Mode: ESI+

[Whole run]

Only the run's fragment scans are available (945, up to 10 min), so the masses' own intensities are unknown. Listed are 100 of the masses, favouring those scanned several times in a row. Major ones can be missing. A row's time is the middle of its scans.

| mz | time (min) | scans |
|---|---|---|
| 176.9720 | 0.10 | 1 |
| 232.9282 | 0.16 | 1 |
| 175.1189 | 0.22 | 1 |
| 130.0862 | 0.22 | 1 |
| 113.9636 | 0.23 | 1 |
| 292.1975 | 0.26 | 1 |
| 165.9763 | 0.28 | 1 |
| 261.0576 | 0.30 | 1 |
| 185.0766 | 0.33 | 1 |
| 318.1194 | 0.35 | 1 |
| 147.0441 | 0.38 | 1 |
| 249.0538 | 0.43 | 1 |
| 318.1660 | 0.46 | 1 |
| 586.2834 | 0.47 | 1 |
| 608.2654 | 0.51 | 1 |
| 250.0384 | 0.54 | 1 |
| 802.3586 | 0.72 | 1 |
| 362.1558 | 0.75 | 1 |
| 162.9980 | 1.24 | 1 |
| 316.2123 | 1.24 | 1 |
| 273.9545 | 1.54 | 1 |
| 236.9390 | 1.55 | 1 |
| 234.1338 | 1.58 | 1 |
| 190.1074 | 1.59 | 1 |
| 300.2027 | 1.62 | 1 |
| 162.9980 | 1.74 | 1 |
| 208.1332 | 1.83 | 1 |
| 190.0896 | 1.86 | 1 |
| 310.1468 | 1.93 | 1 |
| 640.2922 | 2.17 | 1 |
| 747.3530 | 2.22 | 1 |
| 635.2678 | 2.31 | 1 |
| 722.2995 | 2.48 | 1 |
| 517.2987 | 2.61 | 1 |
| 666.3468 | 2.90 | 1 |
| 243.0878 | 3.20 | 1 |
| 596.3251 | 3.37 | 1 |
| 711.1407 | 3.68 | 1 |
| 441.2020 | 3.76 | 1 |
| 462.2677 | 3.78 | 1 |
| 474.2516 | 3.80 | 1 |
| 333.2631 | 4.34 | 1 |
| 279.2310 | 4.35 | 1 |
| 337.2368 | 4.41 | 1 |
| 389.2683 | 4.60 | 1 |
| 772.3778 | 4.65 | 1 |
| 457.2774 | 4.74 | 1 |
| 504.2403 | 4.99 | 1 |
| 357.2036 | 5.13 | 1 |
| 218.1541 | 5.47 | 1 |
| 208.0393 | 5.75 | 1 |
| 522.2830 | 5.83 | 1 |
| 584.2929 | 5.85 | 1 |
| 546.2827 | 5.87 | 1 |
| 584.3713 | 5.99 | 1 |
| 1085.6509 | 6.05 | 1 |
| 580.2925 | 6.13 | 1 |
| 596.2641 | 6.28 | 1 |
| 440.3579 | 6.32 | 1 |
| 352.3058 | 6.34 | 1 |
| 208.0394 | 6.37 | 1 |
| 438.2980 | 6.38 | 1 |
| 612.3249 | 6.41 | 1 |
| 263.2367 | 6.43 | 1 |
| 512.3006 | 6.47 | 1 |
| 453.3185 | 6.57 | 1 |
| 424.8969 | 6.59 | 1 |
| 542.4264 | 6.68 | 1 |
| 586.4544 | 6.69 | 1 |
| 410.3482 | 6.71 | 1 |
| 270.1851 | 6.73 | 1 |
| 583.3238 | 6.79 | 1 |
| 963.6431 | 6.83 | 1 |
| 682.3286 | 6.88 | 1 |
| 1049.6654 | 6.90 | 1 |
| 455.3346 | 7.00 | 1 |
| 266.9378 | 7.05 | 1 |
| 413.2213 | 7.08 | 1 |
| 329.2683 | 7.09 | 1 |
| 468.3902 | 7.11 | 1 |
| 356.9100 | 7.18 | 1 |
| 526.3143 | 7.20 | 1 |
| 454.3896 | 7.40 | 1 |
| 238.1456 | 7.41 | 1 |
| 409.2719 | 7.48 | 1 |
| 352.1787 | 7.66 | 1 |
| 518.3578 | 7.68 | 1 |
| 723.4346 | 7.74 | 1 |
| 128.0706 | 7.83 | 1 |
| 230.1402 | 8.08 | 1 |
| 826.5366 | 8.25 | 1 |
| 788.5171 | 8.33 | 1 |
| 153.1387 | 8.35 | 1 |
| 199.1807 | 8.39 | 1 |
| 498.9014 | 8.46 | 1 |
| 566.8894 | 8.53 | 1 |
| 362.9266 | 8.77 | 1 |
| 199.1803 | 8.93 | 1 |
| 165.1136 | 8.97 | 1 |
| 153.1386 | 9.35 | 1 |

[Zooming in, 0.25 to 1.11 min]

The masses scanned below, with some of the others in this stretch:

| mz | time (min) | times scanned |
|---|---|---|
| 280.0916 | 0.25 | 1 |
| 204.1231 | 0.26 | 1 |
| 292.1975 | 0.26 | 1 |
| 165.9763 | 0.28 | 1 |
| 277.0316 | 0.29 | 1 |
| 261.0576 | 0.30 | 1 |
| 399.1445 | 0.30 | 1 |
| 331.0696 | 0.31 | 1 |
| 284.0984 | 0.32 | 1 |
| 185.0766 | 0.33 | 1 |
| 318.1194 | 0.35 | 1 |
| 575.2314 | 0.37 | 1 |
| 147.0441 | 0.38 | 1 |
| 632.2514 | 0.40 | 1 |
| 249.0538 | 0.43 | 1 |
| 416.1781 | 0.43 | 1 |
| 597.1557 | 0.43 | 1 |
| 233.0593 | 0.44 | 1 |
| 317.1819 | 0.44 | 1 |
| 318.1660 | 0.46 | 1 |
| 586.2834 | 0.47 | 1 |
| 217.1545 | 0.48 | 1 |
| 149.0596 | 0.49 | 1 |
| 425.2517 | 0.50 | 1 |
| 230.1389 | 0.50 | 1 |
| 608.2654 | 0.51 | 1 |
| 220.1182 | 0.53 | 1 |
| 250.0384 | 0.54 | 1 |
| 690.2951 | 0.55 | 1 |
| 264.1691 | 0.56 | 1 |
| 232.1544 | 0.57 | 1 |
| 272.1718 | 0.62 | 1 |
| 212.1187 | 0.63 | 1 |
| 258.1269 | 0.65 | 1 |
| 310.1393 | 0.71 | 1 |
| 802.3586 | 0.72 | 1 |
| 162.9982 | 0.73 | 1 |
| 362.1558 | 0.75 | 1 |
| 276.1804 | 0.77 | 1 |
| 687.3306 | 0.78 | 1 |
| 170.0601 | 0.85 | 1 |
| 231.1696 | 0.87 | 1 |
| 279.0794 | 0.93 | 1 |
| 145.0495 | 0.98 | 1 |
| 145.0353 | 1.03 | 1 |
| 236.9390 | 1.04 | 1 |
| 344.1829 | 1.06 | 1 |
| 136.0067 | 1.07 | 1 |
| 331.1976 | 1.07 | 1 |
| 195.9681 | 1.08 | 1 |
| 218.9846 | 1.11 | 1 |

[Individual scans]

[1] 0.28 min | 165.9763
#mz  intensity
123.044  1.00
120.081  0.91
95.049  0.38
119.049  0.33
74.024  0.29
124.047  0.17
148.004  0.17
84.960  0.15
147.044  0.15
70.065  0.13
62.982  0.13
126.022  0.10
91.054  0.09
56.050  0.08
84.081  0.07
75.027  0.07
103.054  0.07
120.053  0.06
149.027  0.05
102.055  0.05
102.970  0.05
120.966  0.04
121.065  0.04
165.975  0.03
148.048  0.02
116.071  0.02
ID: No confident formula. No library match.

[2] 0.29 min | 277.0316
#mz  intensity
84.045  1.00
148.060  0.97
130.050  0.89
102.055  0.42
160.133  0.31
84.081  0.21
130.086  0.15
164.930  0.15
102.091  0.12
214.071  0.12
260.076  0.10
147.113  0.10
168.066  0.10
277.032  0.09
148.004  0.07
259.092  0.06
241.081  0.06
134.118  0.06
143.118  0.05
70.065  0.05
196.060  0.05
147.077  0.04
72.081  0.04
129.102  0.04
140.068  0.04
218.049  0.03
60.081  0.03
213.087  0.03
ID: By mass alone: 130.050 C5H8NO3+, 102.055 C4H8NO2+, 84.045 C4H6NO+, 70.065 C4H8N+. Commonly read as 84.045 (glutamate or glutamine fragment), though other structures fit. Tentative formulas, best first: C9H13N2O4S2+ 0.10. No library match.

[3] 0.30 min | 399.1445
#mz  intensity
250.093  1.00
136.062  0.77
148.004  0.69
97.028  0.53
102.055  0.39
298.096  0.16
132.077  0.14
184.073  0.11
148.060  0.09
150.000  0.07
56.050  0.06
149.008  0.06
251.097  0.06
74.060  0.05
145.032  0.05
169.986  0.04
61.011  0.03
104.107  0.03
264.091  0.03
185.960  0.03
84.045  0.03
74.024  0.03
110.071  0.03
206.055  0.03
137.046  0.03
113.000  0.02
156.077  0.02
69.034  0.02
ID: Fragment formulas: 250.093 C10H12N5O3+, 136.062 C5H6N5+. Likely S-adenosyl-L-methionine, C[S+](CCC(N)C(=O)O)CC1OC(n2cnc3c(N)ncnc32)C(O)C1O (C15H23N6O5S, [M]+). Confidence 0.84. Class: 5'-deoxyribonucleosides.
Chance of each structure for C15H23N6O5S [M]+:
S-adenosyl-L-methionine, C[S+](CCC(N)C(=O)O)CC1OC(n2cnc3c(N)ncnc32)C(O)C1O 0.84
something else 0.16

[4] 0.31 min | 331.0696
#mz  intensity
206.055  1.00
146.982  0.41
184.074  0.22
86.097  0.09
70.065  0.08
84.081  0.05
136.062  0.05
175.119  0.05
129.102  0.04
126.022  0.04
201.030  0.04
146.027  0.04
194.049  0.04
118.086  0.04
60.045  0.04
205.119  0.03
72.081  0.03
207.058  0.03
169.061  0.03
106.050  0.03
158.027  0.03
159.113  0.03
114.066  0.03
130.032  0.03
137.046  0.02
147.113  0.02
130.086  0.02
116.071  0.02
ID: By mass alone: 136.062 C5H6N5+, 86.097 C5H12N+, 84.081 C5H10N+, 70.065 C4H8N+. No confident formula. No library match.

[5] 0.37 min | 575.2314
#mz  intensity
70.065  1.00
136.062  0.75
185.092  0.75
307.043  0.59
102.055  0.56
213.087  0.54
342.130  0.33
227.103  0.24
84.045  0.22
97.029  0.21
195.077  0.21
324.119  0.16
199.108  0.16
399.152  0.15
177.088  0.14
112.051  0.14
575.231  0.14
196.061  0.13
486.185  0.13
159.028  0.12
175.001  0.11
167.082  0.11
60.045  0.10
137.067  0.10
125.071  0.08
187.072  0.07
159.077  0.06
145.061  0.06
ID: By mass alone: 136.062 C5H6N5+, 102.055 C4H8NO2+, 97.029 C5H5O2+, 84.045 C4H6NO+, 70.065 C4H8N+. Commonly read as 136.062 (protonated adenine), 84.045 (glutamate or glutamine fragment), 70.065 (proline immonium), though other structures fit. Tentative formulas, best first: C22H35N6O12+ 0.17. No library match.

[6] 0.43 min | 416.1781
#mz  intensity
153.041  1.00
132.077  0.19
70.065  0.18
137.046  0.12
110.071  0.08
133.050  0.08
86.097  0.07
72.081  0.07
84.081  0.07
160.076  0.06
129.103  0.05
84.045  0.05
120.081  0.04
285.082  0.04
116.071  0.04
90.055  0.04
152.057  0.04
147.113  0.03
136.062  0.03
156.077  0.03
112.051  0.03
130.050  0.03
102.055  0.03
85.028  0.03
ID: Ion formula probably C17H30N5O3S2+. This ion alone may not settle the call. Confidence 0.79.

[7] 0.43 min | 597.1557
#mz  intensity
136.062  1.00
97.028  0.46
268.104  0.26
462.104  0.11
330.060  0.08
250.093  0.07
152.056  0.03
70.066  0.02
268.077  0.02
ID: Peaks explained: 136.062 C5H6N5+, 97.028 C5H5O2+. Tentatively Nc1ncnc2c1ncn2C1OC(COP(=O)(O)OC2C(CO)OC(n3cnc4c(N)ncnc43)C2O)C(O)C1O or a related isomer (C20H25N10O10P, [M+H]+). Confidence 0.52. Class: Purine nucleotides.
Chance of each structure for C20H25N10O10P [M+H]+:
Nc1ncnc2c1ncn2C1OC(COP(=O)(O)OC2C(CO)OC(n3cnc4c(N)ncnc43)C2O)C(O)C1O 0.32
Nc1ncnc2c1ncn2C1OC(COP(=O)(O)OC2C(O)C(CO)OC2n2cnc3c(N)ncnc32)C(O)C1O 0.10
Nc1ncnc2c1ncn2C1OC(COP(=O)(O)OCC2OC(n3cnc4c(N)ncnc43)C(O)C2O)C(O)C1O 0.04
COC1OC(n2cnc3c(N)ncnc32)C(O)C1OP(=O)(O)OCC1OC(n2cnc3c(N)ncnc32)C(O)C1O 0.04
something else 0.50

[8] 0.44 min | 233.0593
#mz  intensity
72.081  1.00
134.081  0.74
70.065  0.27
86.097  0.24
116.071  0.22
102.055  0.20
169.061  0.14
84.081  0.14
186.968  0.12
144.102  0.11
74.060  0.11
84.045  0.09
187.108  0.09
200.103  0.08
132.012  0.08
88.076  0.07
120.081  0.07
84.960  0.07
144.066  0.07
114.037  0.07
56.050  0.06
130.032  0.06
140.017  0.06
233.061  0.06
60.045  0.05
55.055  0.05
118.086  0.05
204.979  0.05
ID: Ion formula probably C8H13N2O4S+. The call may need more than this one scan. Confidence 0.77.

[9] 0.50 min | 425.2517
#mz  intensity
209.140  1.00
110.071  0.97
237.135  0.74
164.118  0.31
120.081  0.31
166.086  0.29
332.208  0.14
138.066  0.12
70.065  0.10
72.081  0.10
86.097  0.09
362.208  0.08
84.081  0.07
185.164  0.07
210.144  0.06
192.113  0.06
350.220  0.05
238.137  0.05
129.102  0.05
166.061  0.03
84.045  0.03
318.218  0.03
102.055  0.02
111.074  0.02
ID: Ion C19H33N6O5+, likely [M+H]+ of C19H32N6O5; structure open. Confidence 0.90. Class: Polypeptides.
Chance of each structure for C19H32N6O5 [M+H]+:
CCC(C)C(NC(=O)C(NC(=O)C(N)Cc1cnc[nH]1)C(C)C)C(=O)NCC(=O)O (in silico) 0.12
CC(C)CC(NC(=O)C(NC(=O)C(N)Cc1cnc[nH]1)C(C)C)C(=O)NCC(=O)O (in silico) 0.07
something else 0.81

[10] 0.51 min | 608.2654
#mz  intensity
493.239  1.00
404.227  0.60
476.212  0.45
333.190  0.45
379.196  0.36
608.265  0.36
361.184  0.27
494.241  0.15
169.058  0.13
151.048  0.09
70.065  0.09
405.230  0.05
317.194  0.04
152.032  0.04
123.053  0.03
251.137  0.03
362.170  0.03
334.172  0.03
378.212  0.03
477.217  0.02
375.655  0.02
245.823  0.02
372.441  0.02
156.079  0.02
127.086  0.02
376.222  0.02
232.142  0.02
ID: Ion C24H39N7NaO10+, likely [M+Na]+ of C24H39N7O10; structure open. Confidence 0.73.

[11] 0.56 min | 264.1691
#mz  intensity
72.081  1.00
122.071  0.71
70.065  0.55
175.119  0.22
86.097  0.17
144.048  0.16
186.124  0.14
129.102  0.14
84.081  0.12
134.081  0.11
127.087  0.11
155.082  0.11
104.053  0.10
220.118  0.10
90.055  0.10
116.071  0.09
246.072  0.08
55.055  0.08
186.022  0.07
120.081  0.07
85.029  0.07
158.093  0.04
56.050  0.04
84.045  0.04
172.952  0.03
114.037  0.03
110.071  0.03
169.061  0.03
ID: Losses from the precursor: C6H6 to 186.124. By mass alone: 129.102 C6H13N2O+, 122.071 C6H8N3+, 86.097 C5H12N+, 72.081 C4H10N+, 70.065 C4H8N+. Commonly read as 86.097 (leucine or isoleucine immonium), 70.065 (proline immonium), though other structures fit. No confident formula. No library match.

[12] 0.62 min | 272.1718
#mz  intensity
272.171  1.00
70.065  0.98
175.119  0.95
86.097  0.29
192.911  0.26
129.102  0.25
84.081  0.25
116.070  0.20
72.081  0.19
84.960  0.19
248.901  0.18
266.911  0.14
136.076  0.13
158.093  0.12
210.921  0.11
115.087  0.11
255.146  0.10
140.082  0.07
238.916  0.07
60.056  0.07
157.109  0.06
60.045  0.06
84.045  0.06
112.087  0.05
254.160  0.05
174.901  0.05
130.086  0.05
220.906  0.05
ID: Peaks explained: 175.119 C6H15N4O2+, 129.102 C6H13N2O+, 86.097 C5H12N+, 70.065 C4H8N+. Ion C11H22N5O3+, likely [M+H]+ of C11H21N5O3; structure open. Confidence 0.98. Class: Carboxylic acids and derivatives.

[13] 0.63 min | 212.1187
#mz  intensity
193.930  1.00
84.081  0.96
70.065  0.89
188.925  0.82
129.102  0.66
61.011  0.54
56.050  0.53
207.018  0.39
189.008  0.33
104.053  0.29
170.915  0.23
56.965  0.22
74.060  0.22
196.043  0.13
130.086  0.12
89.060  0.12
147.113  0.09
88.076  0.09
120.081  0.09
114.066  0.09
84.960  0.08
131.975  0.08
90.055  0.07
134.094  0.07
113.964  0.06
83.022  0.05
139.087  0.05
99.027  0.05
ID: By mass alone: 120.081 C8H10N+, 84.081 C5H10N+, 70.065 C4H8N+, 56.050 C3H6N+. Commonly read as 84.081 (lysine or pipecolate immonium), 70.065 (proline immonium), though other structures fit. No confident formula. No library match.

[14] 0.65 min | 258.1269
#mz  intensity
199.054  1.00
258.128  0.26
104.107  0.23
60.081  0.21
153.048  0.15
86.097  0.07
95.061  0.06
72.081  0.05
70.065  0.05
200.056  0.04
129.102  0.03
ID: Losses from the precursor: C3H9N to 199.054. By mass alone: 104.107 C5H14NO+, 95.061 C5H7N2+, 86.097 C5H12N+, 72.081 C4H10N+, 60.081 C3H10N+. Commonly read as 104.107 (choline), though other structures fit. Tentative formulas, best first: C11H20N3O2S+ 0.82; C19H16N+ 0.15. If right, neutral C11H19N3O2S, [M+H]+. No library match.

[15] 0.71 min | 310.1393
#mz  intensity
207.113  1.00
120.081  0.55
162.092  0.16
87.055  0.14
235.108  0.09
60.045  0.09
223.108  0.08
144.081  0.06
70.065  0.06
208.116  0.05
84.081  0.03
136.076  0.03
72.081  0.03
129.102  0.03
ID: Fragments: 207.113 C11H15N2O2+, 162.092 C10H12NO+, 120.081 C8H10N+, 87.055 C3H7N2O+. [M+H]+ of C14H19N3O5; probably Ser-Phe-Gly, NC(CO)C(=O)NC(Cc1ccccc1)C(=O)NCC(=O)O or a near isomer. Confidence 0.72. Class: Polypeptides.

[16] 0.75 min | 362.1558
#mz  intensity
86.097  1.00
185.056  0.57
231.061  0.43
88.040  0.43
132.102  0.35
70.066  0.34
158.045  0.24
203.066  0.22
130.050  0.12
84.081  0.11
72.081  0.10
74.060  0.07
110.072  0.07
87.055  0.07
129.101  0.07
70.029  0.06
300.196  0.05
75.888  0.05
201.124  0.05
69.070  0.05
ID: Ion C14H24N3O8+, likely [M+H]+ of C14H23N3O8; structure open. Confidence 0.97. Class: Polypeptides.
Chance of each structure for C14H23N3O8 [M+H]+:
Asp-Asp-Ile, CCC(C)C(NC(=O)C(CC(=O)O)NC(=O)C(N)CC(=O)O)C(=O)O 0.15
Asp-Asp-Leu, CC(C)CC(NC(=O)C(CC(=O)O)NC(=O)C(N)CC(=O)O)C(=O)O 0.14
something else 0.71

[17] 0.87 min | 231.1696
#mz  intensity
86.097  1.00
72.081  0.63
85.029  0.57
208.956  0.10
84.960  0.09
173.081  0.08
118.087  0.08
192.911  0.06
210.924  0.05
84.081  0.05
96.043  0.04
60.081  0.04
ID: Fragment formulas: 86.097 C5H12N+, 85.029 C4H5O2+, 72.081 C4H10N+. Ion C11H23N2O3+, likely [M+H]+ of C11H22N2O3; structure open. Confidence 0.97. Class: Carboxylic acids and derivatives.
Chance of each structure for C11H22N2O3 [M+H]+:
Valylleucine, CC(C)CC(NC(=O)C(N)C(C)C)C(=O)O 0.18
ValylIsoleucine, CCC(C)C(NC(=O)C(N)C(C)C)C(=O)O 0.08
something else 0.74

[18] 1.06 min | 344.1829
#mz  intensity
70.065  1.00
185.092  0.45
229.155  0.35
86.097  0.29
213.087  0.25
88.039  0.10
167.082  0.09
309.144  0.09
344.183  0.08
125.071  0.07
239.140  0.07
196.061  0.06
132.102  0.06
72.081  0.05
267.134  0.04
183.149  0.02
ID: Tentatively Asp-Pro-Ile, CCC(C)C(NC(=O)C1CCCN1C(=O)C(N)CC(=O)O)C(=O)O or a related isomer (C15H25N3O6, [M+H]+). Confidence 0.52. Class: Carboxylic acids and derivatives.
Chance of each structure for C15H25N3O6 [M+H]+:
Asp-Pro-Ile, CCC(C)C(NC(=O)C1CCCN1C(=O)C(N)CC(=O)O)C(=O)O 0.24
Asp-Pro-Leu, CC(C)CC(NC(=O)C1CCCN1C(=O)C(N)CC(=O)O)C(=O)O 0.16
something else 0.60

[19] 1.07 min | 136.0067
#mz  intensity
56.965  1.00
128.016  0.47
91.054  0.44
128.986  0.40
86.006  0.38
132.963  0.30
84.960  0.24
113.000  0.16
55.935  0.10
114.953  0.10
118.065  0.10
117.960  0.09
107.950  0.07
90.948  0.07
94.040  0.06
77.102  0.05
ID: Likely inorganic or metal-containing ion. Confidence 0.80.

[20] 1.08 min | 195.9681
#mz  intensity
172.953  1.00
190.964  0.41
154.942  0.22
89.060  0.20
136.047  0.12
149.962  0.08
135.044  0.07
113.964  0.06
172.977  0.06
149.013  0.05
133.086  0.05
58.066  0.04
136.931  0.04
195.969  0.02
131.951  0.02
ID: Likely inorganic or metal-containing ion. Confidence 0.80.

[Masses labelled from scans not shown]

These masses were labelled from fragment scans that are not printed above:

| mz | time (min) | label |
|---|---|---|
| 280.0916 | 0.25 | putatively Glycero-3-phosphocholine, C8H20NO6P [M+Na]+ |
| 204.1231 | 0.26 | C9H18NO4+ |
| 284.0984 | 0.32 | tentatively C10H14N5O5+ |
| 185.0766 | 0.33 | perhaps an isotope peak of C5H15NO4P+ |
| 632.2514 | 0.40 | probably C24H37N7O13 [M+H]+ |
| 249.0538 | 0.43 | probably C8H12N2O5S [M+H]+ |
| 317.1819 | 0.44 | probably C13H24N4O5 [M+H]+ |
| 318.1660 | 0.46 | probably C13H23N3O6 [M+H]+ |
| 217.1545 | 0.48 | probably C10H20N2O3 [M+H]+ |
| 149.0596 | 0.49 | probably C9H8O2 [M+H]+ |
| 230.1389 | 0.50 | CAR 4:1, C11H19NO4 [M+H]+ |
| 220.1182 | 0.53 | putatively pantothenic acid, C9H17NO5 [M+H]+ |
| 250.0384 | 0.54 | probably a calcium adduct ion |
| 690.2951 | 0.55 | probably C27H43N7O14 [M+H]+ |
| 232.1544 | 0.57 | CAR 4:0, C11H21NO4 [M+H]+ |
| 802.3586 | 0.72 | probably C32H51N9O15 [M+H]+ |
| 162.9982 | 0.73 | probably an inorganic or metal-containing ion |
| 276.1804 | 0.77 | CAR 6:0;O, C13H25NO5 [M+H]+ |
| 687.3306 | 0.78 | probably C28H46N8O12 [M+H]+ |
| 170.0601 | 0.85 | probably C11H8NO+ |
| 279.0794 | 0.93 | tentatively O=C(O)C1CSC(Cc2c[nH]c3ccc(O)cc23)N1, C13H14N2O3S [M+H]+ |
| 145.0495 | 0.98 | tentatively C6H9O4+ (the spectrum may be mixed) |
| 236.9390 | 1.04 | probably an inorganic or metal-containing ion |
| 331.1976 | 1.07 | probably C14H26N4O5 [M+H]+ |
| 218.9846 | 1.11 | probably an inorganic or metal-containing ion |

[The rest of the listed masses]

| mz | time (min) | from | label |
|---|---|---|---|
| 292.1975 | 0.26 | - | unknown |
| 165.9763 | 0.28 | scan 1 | unknown |
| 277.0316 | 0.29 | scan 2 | unknown |
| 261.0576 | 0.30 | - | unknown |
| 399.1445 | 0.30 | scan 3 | likely S-adenosyl-L-methionine, C15H23N6O5S [M]+ |
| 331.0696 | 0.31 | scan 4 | unknown |
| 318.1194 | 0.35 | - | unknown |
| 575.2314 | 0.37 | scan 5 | unknown |
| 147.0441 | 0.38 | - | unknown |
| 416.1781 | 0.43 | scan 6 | tentatively C17H30N5O3S2+ |
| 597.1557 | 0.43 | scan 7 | tentatively Nc1ncnc2c1ncn2C1OC(COP(=O)(O)OC2C(CO)OC(n3cnc4c(N)ncnc43)C2O)C(O)C1O or an isomer, C20H25N10O10P [M+H]+ |
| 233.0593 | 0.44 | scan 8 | tentatively C8H13N2O4S+ |
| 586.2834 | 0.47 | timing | probably [M+H]+ of the molecule that gives 608.2654 (C24H39N7O10) |
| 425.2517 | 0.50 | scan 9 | probably C19H32N6O5 [M+H]+ |
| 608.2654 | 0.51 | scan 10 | probably C24H39N7O10 [M+Na]+ |
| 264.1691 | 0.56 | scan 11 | unknown |
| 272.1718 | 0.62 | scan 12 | probably C11H21N5O3 [M+H]+ |
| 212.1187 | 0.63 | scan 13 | unknown |
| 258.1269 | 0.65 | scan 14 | unknown |
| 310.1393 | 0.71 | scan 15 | likely Ser-Phe-Gly or an isomer, C14H19N3O5 [M+H]+ |
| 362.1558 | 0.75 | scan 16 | probably C14H23N3O8 [M+H]+ |
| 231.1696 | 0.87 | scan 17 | probably C11H22N2O3 [M+H]+ |
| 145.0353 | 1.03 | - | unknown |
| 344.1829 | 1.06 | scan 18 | tentatively Asp-Pro-Ile or an isomer, C15H25N3O6 [M+H]+ |
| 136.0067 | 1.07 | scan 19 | probably an inorganic or metal-containing ion |
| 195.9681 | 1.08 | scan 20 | probably an inorganic or metal-containing ion |

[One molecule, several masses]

- At 0.51 min, 2 masses probably come from one molecule, C24H39N7O10: 608.2654 [M+Na]+ and 586.2834 [M+H]+.